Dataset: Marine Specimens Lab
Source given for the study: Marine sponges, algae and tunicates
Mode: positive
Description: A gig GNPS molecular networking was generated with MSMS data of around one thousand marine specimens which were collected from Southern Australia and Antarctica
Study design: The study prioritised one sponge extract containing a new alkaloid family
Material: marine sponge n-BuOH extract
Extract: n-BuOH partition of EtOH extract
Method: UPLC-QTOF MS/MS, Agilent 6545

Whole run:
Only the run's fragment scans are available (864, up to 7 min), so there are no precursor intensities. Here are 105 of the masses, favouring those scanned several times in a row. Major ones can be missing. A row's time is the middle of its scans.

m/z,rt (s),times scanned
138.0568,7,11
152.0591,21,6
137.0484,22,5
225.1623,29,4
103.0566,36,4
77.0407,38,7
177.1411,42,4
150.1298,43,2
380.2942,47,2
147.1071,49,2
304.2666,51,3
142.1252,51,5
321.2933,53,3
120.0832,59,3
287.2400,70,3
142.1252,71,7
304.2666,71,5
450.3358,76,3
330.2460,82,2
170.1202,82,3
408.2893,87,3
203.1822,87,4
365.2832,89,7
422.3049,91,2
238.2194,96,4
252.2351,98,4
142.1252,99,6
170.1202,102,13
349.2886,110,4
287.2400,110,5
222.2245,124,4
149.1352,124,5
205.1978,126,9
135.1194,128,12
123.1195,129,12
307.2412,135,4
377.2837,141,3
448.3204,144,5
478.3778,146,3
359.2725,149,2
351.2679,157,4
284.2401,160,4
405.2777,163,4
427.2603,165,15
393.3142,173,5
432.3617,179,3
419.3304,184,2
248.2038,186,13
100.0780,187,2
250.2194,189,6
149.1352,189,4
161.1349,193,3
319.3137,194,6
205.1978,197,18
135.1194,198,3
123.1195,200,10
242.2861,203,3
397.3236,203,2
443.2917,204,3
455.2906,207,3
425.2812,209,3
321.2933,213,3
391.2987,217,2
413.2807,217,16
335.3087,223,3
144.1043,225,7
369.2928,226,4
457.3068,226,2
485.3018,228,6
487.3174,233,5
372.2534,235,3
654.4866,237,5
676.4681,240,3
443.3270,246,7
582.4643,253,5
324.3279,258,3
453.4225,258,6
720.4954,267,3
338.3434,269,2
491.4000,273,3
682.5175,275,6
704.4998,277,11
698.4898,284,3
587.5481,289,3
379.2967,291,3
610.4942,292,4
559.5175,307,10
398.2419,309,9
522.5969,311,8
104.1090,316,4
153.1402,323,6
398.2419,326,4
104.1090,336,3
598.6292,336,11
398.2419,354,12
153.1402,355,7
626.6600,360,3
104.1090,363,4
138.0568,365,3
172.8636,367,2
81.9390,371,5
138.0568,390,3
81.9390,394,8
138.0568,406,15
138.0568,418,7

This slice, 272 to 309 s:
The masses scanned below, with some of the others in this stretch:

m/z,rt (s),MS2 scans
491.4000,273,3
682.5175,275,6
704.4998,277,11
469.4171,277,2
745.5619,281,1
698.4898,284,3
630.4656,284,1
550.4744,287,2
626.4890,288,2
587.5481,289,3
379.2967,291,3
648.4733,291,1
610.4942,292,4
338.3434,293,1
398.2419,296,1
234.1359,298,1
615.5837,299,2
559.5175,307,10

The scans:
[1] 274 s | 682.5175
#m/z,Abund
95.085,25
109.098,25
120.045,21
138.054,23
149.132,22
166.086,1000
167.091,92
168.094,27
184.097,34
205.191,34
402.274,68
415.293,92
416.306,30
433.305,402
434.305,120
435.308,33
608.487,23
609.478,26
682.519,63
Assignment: Tentative composition C41H68N3O5+. A better scan would help confirm this.
Peak assignments:
- 166.086 C9H12NO2+
- 402.274 C23H36N3O3+
- 415.293 C25H39N2O3+
- 433.305 C25H41N2O4+
- 434.305 C29H40NO2+
- 682.519 C41H68N3O5+ (precursor)

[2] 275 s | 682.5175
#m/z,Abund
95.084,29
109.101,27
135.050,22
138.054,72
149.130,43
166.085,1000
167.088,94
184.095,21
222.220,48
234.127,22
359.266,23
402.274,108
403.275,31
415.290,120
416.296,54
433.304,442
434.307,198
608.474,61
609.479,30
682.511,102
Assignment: Tentative composition C41H68N3O5+. A better scan would help confirm this.
Peak assignments:
- 138.054 C7H8NO2+
- 166.085 C9H12NO2+
- 222.220 C15H28N+
- 402.274 C23H36N3O3+
- 433.304 C25H41N2O4+
- 608.474 C38H62N3O3+ (loss of C3H6O2)
- 682.511 C41H68N3O5+ (precursor)

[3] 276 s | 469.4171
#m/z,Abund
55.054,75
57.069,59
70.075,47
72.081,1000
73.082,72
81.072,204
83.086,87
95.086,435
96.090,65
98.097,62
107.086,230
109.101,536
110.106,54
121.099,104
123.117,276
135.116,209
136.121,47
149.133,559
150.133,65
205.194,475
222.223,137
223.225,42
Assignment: Candidate ion formulas, none certain: C31H53N2O+ 0.11. By mass alone: 149.133 C11H17+, 109.101 C8H13+, 107.086 C8H11+, 98.097 C6H12N+, 95.086 C7H11+, 83.086 C6H11+, 72.081 C4H10N+, 57.069 C4H9+, 55.054 C4H7+.

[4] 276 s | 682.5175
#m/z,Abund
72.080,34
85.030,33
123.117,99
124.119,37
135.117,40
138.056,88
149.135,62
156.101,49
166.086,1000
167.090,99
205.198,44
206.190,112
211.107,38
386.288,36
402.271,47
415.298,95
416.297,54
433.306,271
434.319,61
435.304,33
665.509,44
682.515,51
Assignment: Tentative composition C41H68N3O5+. A better scan would help confirm this.
Peak assignments:
- 123.117 C9H15+
- 138.056 C7H8NO2+
- 156.101 C8H14NO2+
- 166.086 C9H12NO2+
- 206.190 C14H24N+
- 402.271 C23H36N3O3+
- 415.298 C25H39N2O3+
- 434.319 C28H40N3O+
- 682.515 C41H68N3O5+ (precursor)

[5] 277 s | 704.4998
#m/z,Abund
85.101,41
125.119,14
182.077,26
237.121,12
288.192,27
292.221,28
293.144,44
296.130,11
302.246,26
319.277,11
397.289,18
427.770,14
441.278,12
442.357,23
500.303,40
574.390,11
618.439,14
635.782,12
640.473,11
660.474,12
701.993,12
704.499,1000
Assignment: Candidate ion formulas, none certain: C41H71NO6P+ 0.10. By mass alone: 85.101 C6H13+.

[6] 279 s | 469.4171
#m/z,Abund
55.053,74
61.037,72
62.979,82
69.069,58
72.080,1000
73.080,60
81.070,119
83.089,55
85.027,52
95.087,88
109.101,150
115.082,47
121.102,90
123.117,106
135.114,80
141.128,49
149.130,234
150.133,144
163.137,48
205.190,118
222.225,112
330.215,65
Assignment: By mass alone: 123.117 C9H15+, 121.102 C9H13+, 95.087 C7H11+, 81.070 C6H9+, 72.080 C4H10N+, 69.069 C5H9+, 55.053 C4H7+.

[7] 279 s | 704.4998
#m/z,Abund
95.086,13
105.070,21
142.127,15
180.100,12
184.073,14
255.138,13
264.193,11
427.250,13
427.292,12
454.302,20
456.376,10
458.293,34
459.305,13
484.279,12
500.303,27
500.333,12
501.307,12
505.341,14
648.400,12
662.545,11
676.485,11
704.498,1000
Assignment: Candidate ion formulas, none certain: C41H71NO6P+ 0.09. By mass alone: 105.070 C8H9+, 95.086 C7H11+.

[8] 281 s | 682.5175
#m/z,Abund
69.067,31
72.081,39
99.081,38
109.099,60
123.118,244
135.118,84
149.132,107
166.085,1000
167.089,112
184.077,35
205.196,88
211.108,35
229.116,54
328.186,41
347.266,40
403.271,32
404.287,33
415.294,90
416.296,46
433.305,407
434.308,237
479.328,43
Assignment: Tentative composition C41H68N3O5+. A better scan would help confirm this.
Peak assignments:
- 123.118 C9H15+
- 135.118 C10H15+
- 149.132 C11H17+
- 166.085 C9H12NO2+
- 205.196 C15H25+
- 229.116 C10H17N2O4+
- 328.186 C15H26N3O5+
- 415.294 C25H39N2O3+
- 433.305 C25H41N2O4+
- 434.308 C29H40NO2+
- 479.328 C30H43N2O3+

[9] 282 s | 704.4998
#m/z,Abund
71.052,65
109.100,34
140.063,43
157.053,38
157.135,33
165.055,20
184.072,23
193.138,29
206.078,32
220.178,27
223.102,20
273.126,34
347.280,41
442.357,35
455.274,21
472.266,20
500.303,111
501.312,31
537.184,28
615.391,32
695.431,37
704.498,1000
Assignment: Tentative composition C41H67N3NaO5+. This ion alone may not settle the call.
Peak assignments:
- 109.100 C8H13+
- 165.055 C9H9O3+
- 220.178 C11H23N3Na+
- 347.280 C19H39O5+
- 455.274 C26H40NaO5+
- 501.312 C30H42N2NaO3+
- 704.498 C41H67N3NaO5+ (precursor)

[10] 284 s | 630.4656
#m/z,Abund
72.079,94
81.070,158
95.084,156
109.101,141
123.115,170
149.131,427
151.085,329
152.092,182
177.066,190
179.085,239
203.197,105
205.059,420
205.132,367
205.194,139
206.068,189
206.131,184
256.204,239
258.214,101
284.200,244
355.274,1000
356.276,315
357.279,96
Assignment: By mass alone: 81.070 C6H9+, 72.079 C4H10N+.

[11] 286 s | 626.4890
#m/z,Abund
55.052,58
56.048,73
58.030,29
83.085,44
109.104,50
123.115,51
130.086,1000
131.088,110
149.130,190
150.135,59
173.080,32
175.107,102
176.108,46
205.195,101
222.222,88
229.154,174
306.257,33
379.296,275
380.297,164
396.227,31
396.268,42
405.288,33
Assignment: Tentative composition C38H64N3O4+.
Peak assignments:
- 83.085 C6H11+
- 130.086 C6H12NO2+
- 175.107 C7H15N2O3+
- 205.195 C15H25+
- 222.222 C15H28N+
- 229.154 C11H21N2O3+
- 380.297 C26H38NO+

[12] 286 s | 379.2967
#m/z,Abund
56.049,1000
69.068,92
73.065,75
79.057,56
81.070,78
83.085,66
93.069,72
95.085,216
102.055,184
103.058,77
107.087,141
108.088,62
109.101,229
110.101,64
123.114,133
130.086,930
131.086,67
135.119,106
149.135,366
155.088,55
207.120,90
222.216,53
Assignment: Tentative composition C22H39N2O3+.
Peak assignments:
- 56.049 C3H6N+
- 73.065 C4H9O+
- 81.070 C6H9+
- 83.085 C6H11+
- 93.069 C7H9+
- 95.085 C7H11+
- 102.055 C4H8NO2+
- 109.101 C8H13+
- 130.086 C6H12NO2+
- 131.086 C10H11+

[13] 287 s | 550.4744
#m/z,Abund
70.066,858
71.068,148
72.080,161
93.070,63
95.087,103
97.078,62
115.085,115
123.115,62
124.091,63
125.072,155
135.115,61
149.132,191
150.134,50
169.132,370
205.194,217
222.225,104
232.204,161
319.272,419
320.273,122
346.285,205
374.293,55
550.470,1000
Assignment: By mass alone: 149.132 C11H17+, 125.072 C6H9N2O+, 115.085 C5H11N2O+, 93.070 C7H9+, 72.080 C4H10N+, 70.066 C4H8N+.

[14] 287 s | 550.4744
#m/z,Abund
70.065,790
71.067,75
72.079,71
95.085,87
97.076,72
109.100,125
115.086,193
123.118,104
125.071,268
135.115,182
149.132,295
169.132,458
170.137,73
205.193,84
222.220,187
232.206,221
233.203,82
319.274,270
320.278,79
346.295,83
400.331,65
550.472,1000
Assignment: By mass alone: 149.132 C11H17+, 123.118 C9H15+, 115.086 C5H11N2O+, 70.065 C4H8N+.

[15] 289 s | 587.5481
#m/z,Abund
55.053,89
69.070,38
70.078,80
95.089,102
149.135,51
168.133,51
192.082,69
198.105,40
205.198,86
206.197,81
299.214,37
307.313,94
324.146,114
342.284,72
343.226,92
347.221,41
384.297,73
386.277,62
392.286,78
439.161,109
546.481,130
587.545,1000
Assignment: The ion is C36H72N2NaO2+. This ion alone may not settle the call.

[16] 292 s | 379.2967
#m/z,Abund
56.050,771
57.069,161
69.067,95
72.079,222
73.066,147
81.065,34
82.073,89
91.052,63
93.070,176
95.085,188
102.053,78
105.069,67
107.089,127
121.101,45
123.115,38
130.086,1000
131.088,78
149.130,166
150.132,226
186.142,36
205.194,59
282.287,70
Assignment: Tentative composition C22H39N2O3+.
Peak assignments:
- 56.050 C3H6N+
- 57.069 C4H9+
- 72.079 C4H10N+
- 93.070 C7H9+
- 95.085 C7H11+
- 105.069 C8H9+
- 121.101 C9H13+
- 130.086 C6H12NO2+
- 205.194 C15H25+

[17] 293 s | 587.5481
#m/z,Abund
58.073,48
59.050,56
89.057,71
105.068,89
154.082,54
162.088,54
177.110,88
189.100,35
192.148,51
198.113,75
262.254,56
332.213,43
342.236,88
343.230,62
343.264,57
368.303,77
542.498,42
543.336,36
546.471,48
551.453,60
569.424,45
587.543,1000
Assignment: The ion is C36H72N2NaO2+. This ion alone may not settle the call.

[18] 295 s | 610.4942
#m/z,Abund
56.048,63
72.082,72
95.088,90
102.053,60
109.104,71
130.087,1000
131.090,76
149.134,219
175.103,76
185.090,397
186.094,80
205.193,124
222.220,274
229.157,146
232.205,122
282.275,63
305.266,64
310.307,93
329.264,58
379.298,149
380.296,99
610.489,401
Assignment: By mass alone: 130.087 C6H12NO2+, 72.082 C4H10N+, 56.048 C3H6N+.

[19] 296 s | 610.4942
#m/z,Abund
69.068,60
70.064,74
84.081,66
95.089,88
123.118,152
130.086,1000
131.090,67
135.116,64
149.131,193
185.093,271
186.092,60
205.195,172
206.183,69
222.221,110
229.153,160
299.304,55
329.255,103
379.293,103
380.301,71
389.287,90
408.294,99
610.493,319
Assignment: By mass alone: 123.118 C9H15+, 84.081 C5H10N+, 70.064 C4H8N+, 69.068 C5H9+.

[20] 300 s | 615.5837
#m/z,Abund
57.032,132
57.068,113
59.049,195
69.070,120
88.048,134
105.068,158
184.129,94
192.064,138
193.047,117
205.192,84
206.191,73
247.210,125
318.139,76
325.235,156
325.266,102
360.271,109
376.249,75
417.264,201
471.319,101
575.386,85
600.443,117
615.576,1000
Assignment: By mass alone: 69.070 C5H9+, 59.049 C3H7O+, 57.032 C3H5O+.

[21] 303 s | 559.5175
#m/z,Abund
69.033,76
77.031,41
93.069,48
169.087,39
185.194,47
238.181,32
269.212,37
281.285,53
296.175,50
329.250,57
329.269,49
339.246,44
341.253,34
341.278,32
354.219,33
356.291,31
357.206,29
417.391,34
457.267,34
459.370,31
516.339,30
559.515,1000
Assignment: The ion is C34H68N2NaO2+. This ion alone may not settle the call.

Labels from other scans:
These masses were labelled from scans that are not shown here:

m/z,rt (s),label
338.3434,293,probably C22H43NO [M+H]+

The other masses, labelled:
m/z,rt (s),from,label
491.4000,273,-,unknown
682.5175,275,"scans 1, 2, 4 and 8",tentatively C41H68N3O5+
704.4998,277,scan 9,tentatively C41H67N3NaO5+
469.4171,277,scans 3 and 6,unknown
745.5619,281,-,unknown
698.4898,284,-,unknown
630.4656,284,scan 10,unknown
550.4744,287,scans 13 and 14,unknown
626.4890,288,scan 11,tentatively C38H64N3O4+
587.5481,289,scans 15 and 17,probably C36H72N2NaO2+
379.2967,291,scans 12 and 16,tentatively C22H39N2O3+
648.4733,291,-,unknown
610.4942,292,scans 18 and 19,unknown
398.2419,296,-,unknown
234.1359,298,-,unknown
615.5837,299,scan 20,unknown
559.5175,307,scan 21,probably C34H68N2NaO2+